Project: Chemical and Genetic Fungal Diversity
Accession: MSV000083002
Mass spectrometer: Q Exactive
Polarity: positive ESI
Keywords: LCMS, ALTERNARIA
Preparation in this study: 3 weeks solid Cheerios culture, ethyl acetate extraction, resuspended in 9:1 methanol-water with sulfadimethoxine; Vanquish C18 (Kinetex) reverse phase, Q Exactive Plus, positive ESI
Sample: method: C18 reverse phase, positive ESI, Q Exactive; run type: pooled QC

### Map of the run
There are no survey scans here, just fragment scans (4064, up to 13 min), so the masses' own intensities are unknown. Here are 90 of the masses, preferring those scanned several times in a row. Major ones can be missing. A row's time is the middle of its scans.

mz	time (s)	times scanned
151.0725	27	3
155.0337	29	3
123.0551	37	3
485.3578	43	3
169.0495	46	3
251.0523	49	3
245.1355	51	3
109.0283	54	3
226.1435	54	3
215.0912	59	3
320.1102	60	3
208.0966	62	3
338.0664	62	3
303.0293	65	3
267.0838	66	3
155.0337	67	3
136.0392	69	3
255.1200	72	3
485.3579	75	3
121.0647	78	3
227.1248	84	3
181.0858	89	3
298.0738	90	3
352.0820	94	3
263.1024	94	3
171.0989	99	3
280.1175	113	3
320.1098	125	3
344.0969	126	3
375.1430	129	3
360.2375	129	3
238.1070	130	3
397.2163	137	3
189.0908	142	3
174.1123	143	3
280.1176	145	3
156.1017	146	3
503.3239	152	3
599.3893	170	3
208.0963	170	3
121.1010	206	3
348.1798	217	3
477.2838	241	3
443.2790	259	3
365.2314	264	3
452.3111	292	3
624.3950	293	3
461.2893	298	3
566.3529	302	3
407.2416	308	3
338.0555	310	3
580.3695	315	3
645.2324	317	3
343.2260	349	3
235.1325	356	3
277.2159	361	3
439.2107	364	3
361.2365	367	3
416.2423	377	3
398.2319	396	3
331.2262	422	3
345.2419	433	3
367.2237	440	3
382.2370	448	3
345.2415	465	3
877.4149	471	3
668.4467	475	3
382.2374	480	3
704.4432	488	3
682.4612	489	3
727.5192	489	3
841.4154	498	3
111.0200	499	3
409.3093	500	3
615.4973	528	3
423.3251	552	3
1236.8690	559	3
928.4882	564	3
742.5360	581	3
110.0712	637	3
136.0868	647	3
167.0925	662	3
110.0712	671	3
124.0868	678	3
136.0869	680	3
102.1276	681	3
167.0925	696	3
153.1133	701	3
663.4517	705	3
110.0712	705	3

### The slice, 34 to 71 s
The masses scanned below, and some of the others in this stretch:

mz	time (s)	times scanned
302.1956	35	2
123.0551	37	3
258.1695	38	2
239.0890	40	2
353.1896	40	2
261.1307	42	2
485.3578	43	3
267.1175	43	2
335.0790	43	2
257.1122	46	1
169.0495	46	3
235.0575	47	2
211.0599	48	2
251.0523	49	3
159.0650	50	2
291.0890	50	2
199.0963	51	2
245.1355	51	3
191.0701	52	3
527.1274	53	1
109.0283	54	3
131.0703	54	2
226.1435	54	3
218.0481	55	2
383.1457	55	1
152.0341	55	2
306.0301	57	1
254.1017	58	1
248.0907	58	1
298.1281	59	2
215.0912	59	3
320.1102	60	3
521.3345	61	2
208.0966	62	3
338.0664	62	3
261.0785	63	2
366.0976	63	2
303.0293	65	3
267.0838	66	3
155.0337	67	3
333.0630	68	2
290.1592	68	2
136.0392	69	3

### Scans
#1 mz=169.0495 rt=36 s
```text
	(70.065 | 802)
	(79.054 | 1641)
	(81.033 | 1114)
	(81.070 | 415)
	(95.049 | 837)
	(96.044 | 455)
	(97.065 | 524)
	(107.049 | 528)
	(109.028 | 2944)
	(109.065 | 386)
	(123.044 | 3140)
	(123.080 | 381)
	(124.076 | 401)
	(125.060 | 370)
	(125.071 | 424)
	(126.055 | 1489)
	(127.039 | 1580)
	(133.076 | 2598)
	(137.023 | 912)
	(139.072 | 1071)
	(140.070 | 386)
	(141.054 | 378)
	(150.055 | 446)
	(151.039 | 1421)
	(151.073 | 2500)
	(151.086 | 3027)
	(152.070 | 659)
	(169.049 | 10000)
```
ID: Mass differences fit H2O to 151.039, C2H2O to 127.039, CH2O2 to 123.044, C2H4O2 to 109.028. Small ions: 141.054 C7H9O3+, 127.039 C6H7O3+, 125.060 C7H9O2+, 123.044 C7H7O2+, 109.065 C7H9O+, 109.028 C6H5O2+, 107.049 C7H7O+, 97.065 C6H9O+, 96.044 C5H6NO+, 95.049 C6H7O+, 81.070 C6H9+, 81.033 C5H5O+, 79.054 C6H7+.

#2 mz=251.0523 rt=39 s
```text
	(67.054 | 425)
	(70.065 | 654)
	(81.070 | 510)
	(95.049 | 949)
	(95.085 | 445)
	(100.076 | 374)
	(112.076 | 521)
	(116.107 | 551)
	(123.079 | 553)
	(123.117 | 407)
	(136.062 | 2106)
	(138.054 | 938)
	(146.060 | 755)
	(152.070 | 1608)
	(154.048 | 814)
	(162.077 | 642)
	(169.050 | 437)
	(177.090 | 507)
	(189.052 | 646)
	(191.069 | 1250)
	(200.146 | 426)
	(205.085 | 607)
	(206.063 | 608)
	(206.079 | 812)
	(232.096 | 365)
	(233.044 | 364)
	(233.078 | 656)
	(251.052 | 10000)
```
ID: Small ions: 169.050 C8H9O4+, 136.062 C5H6N5+, 100.076 C5H10NO+, 95.085 C7H11+, 95.049 C6H7O+, 81.070 C6H9+, 70.065 C4H8N+, 67.054 C5H7+. Possible markers: 136.062 (protonated adenine), 70.065 (proline immonium).

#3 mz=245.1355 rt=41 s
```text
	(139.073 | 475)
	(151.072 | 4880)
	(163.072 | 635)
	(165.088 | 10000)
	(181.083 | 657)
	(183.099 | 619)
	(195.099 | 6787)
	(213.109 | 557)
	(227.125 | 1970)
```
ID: Ion C8H17N6O3+, likely [M+H]+ of C8H16N6O3; structure open. (p = 0.70).
Peaks:
- m/z 227.125 C8H15N6O2+
- m/z 213.109 C7H13N6O2+
- m/z 195.099 C7H11N6O+
- m/z 183.099 C6H11N6O+
- m/z 181.083 C6H9N6O+
- m/z 165.088 C6H9N6+
- m/z 163.072 C6H7N6+

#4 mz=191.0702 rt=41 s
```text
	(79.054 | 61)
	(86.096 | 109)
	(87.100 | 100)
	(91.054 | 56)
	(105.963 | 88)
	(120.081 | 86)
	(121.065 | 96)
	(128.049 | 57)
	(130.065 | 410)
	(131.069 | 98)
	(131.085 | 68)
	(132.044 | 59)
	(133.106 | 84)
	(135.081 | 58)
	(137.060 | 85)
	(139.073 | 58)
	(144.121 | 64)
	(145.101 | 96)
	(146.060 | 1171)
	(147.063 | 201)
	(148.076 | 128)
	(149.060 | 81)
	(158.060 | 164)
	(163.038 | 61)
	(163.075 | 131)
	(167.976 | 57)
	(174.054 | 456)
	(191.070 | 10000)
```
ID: Tentative composition C11H11O3+. A better scan would help confirm this.

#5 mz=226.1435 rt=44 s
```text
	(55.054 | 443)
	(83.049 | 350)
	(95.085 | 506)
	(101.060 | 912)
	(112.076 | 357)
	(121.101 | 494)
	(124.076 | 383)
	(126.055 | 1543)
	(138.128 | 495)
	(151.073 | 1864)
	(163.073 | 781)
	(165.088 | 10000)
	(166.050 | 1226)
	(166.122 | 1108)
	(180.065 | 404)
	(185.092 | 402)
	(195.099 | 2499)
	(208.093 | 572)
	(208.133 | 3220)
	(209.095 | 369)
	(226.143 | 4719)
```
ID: Ion formula C12H20NO3+; adduct and structure open. A better scan would help confirm this. Much of the strong signal is not assigned to this ion.

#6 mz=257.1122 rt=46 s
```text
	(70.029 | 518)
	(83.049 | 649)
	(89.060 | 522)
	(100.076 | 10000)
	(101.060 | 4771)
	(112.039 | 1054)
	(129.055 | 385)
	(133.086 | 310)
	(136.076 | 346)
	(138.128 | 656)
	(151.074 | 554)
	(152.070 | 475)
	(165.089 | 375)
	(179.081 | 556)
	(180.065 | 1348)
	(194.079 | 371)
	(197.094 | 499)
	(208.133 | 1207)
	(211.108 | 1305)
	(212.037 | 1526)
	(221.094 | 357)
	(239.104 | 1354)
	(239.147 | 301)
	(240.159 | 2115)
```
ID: Tentative composition C11H17N2O5+. (p = 0.63).
Peaks:
- m/z 211.108 C10H15N2O3+
- m/z 180.065 C9H10NO3+
- m/z 179.081 C9H11N2O2+
- m/z 152.070 C8H10NO2+
- m/z 138.128 C9H16N+
- m/z 112.039 C5H6NO2+
- m/z 101.060 C5H9O2+
- m/z 100.076 C5H10NO+
- m/z 89.060 C4H9O2+
- m/z 83.049 C5H7O+
- m/z 70.029 C3H4NO+

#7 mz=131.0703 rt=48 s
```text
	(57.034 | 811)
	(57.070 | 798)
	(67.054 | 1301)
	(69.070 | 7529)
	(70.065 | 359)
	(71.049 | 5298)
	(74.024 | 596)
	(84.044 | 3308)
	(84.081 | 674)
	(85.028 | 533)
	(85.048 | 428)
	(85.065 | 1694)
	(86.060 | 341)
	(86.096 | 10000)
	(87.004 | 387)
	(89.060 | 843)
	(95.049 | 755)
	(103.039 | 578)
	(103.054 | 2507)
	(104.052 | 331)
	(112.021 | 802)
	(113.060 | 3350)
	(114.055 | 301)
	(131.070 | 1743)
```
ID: Mass differences fit H2O to 113.060, CH2O2 to 85.065, C2H4O2 to 71.049, CH2O2 + H2O to 67.054. Small ions: 113.060 C6H9O2+, 103.039 C4H7O3+, 89.060 C4H9O2+, 85.065 C5H9O+, 85.028 C4H5O2+, 84.044 C4H6NO+, 74.024 C2H4NO2+, 71.049 C4H7O+, 69.070 C5H9+, 67.054 C5H7+, 57.070 C4H9+, 57.034 C3H5O+. Possible markers: 84.044 (glutamate or glutamine fragment).

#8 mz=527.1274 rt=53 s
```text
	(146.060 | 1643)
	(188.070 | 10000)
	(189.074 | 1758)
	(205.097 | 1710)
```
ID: Not annotated.

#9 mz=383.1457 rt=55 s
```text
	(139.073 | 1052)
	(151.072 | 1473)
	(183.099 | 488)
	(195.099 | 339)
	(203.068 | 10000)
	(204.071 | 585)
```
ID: Tentative composition C20H24NaO6+. (p = 0.90).
Peaks:
- m/z 203.068 C10H12NaO3+
- m/z 183.099 C8H16NaO3+
- m/z 151.072 C7H12NaO2+
- m/z 139.073 C6H12NaO2+

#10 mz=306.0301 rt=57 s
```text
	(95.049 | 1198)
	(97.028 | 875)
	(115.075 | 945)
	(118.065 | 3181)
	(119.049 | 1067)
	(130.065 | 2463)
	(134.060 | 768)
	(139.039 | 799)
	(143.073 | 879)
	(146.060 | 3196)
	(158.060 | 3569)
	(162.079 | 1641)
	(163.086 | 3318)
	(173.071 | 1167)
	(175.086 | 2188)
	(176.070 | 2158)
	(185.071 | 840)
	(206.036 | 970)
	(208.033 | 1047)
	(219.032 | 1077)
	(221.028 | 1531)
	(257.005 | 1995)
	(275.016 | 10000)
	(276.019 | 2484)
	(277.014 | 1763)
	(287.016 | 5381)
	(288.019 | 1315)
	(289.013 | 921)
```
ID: Small ions: 97.028 C5H5O2+, 95.049 C6H7O+.

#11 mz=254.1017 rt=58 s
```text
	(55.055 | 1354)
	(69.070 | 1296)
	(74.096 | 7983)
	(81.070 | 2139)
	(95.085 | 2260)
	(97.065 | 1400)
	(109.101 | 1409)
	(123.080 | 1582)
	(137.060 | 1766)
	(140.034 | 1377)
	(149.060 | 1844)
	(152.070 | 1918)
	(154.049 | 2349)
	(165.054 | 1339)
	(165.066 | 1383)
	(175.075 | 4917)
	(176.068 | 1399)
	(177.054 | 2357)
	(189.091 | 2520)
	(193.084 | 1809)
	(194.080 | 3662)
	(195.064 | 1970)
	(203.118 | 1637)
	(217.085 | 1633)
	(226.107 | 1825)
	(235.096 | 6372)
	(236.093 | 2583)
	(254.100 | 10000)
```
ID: Mass differences fit CO to 226.107, C2H4O2 to 194.080. Small ions: 154.049 C7H8NO3+, 152.070 C8H10NO2+, 140.034 C6H6NO3+, 137.060 C8H9O2+, 109.101 C8H13+, 97.065 C6H9O+, 95.085 C7H11+, 81.070 C6H9+, 74.096 C4H12N+, 69.070 C5H9+, 55.055 C4H7+.

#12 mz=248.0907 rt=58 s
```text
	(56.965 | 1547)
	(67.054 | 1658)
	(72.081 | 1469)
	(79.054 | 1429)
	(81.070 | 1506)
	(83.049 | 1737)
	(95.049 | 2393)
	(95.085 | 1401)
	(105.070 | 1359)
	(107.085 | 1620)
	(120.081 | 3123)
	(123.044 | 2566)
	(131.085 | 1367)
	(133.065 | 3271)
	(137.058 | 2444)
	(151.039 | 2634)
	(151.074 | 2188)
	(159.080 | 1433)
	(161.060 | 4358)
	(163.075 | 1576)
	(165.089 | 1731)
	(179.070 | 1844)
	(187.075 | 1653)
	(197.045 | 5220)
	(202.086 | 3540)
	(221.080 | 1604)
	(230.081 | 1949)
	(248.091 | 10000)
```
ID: Tentative composition C13H14NO4+. A better scan would help confirm this. (p = 0.74).
Peaks:
- m/z 248.091 precursor
- m/z 230.081 C13H12NO3+
- m/z 221.080 C12H13O4+
- m/z 202.086 C12H12NO2+
- m/z 187.075 C12H11O2+
- m/z 179.070 C10H11O3+
- m/z 163.075 C10H11O2+
- m/z 161.060 C10H9O2+
- m/z 159.080 C11H11O+
- m/z 151.074 C9H11O2+
- m/z 151.039 C8H7O3+
- m/z 133.065 C9H9O+
- m/z 131.085 C10H11+
- m/z 123.044 C7H7O2+
- m/z 120.081 C8H10N+
- m/z 107.085 C8H11+
- m/z 105.070 C8H9+
- m/z 95.085 C7H11+
- m/z 95.049 C6H7O+
- m/z 83.049 C5H7O+
- m/z 81.070 C6H9+
- m/z 79.054 C6H7+
- m/z 67.054 C5H7+

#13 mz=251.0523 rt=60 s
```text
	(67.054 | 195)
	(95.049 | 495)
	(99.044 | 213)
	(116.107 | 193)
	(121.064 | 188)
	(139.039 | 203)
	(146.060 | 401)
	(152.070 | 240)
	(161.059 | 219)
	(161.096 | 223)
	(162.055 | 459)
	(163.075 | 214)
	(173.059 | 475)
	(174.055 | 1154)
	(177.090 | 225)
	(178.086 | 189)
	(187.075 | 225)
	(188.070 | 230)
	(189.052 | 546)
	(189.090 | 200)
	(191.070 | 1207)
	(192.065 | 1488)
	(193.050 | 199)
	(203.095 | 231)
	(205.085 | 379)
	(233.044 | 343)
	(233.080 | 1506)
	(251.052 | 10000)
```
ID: Ion formula C10H12NaO6+; adduct and structure open. A better scan would help confirm this.

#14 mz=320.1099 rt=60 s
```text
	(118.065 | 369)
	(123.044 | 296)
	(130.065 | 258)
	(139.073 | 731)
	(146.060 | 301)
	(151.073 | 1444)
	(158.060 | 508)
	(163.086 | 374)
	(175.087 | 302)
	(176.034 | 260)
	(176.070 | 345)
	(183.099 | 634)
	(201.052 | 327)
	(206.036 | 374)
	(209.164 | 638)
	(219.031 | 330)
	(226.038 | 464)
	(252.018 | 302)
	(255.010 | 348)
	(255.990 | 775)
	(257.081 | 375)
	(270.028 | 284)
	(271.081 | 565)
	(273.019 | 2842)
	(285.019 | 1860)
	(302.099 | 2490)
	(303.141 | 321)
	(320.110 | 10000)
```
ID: Tentative composition C14H19NNaO6+. A better scan would help confirm this.

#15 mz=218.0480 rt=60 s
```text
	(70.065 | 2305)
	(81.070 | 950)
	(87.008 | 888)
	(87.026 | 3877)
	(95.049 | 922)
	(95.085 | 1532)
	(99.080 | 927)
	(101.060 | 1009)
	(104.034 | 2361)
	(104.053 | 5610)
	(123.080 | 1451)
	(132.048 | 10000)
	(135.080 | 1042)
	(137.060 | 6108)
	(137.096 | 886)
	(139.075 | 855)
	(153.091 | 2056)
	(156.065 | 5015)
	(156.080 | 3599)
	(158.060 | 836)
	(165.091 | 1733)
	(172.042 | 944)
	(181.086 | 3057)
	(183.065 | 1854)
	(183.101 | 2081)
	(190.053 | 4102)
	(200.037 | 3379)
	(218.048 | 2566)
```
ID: Ion C8H12NO4S+, likely [M+H]+ of C8H11NO4S; structure open. (p = 0.72).
Peaks:
- m/z 218.048 precursor
- m/z 200.037 C8H10NO3S+
- m/z 190.053 C7H12NO3S+
- m/z 172.042 C7H10NO2S+
- m/z 156.065 C7H10NO3+
- m/z 139.075 C8H11O2+
- m/z 137.060 C8H9O2+
- m/z 132.048 C5H10NOS+
- m/z 123.080 C8H11O+
- m/z 104.053 C4H10NS+
- m/z 104.034 C3H6NO3+
- m/z 101.060 C5H9O2+
- m/z 99.080 C6H11O+
- m/z 95.085 C7H11+
- m/z 95.049 C6H7O+
- m/z 87.026 C4H7S+
- m/z 87.008 C3H3O3+
- m/z 81.070 C6H9+
- m/z 70.065 C4H8N+

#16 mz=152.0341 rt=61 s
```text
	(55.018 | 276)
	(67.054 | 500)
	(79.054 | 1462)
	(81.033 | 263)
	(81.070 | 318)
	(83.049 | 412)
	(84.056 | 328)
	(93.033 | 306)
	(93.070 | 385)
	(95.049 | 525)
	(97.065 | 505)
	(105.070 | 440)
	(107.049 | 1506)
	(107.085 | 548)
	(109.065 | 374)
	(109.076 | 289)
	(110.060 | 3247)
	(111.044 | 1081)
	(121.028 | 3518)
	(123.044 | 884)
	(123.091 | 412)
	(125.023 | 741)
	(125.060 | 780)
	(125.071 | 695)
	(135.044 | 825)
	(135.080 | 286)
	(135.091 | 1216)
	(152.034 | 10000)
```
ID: Mass differences fit HCN to 125.023. Small ions: 125.023 C6H5O3+, 93.033 C6H5O+, 81.033 C5H5O+, 55.018 C3H3O+.

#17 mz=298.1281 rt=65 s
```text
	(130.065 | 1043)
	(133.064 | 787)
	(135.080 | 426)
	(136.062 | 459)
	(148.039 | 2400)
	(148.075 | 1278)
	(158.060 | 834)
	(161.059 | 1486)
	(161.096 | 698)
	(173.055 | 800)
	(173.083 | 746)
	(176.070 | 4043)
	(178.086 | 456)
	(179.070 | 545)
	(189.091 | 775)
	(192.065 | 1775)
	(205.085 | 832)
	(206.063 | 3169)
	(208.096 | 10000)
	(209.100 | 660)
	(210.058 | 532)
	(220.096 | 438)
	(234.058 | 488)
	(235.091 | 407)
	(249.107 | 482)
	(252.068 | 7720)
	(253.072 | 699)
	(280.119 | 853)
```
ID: Tentative composition C14H20NO6+. (p = 0.79).
Ranked candidates for C14H19NO6 [M+H]+:
- 0.12 Triticone E, CCC=C1C=CC(=O)C(O)C12C(=O)N(OC)C(C)(O)C2O
- 0.88 none of these
Peaks:
- m/z 220.096 C12H14NO3+
- m/z 208.096 C11H14NO3+
- m/z 205.085 C12H13O3+
- m/z 192.065 C10H10NO3+
- m/z 189.091 C12H13O2+
- m/z 179.070 C10H11O3+
- m/z 178.086 C10H12NO2+
- m/z 176.070 C10H10NO2+
- m/z 161.096 C11H13O+
- m/z 161.059 C10H9O2+
- m/z 158.060 C10H8NO+
- m/z 148.075 C9H10NO+
- m/z 148.039 C8H6NO2+
- m/z 135.080 C9H11O+
- m/z 133.064 C9H9O+
- m/z 130.065 C9H8N+

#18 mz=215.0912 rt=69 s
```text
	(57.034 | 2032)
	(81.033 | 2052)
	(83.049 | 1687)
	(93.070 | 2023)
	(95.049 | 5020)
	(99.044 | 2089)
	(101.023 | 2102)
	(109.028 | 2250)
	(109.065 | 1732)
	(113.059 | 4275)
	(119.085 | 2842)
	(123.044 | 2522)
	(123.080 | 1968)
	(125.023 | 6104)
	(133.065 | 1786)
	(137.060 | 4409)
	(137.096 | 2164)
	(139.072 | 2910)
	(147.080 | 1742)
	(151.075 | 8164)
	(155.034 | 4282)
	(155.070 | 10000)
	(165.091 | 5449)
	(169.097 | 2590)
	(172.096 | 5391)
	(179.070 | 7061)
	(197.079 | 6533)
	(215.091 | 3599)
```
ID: Ion C10H15O5+, likely [M+H]+ of C10H14O5; structure open. (p = 0.84).
Peaks:
- m/z 215.091 precursor
- m/z 179.070 C10H11O3+
- m/z 155.070 C8H11O3+
- m/z 155.034 C7H7O4+
- m/z 151.075 C9H11O2+
- m/z 137.096 C9H13O+
- m/z 137.060 C8H9O2+
- m/z 133.065 C9H9O+
- m/z 125.023 C6H5O3+
- m/z 123.080 C8H11O+
- m/z 123.044 C7H7O2+
- m/z 119.085 C9H11+
- m/z 113.059 C6H9O2+
- m/z 109.065 C7H9O+
- m/z 109.028 C6H5O2+
- m/z 101.023 C4H5O3+
- m/z 99.044 C5H7O2+
- m/z 95.049 C6H7O+
- m/z 93.070 C7H9+
- m/z 83.049 C5H7O+
- m/z 81.033 C5H5O+
- m/z 57.034 C3H5O+

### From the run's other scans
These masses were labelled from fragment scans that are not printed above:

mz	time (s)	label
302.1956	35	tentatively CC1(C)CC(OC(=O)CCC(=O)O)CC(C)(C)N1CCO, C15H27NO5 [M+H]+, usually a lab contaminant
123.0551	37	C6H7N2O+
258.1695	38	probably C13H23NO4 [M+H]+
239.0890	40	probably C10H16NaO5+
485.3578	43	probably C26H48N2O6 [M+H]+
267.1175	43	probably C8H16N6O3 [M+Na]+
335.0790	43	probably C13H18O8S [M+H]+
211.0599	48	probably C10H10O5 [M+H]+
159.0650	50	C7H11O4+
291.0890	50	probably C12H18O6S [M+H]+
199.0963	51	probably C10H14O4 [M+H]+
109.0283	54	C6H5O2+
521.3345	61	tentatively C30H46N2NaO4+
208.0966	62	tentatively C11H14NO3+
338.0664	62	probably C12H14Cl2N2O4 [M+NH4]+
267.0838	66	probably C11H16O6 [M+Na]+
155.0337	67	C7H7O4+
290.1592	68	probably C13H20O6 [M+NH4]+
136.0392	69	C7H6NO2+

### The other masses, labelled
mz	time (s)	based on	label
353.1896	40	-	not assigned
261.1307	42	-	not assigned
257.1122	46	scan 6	tentatively C11H17N2O5+
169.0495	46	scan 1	not assigned
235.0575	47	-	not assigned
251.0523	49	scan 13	probably C10H12NaO6+
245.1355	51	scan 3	probably C8H16N6O3 [M+H]+
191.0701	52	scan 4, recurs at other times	tentatively C11H11O3+ (perhaps background, or a peak's tail)
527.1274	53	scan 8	not assigned
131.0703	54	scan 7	not assigned
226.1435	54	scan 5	probably C12H20NO3+ (the spectrum may be mixed)
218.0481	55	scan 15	probably C8H11NO4S [M+H]+
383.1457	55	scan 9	tentatively C20H24NaO6+
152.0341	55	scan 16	not assigned
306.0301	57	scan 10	not assigned
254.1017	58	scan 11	not assigned
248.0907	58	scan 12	tentatively C13H14NO4+
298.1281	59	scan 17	tentatively C14H20NO6+
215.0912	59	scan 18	probably C10H14O5 [M+H]+
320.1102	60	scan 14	tentatively C14H19NNaO6+
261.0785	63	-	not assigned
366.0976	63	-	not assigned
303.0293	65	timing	probably [M+H-H2O]+ of the molecule that gives 338.0664 (C12H14Cl2N2O4)
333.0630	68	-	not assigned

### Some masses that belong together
- At 62 s, 2 masses probably come from one molecule, C12H14Cl2N2O4: 338.0664 [M+NH4]+ and 303.0293 [M+H-H2O]+.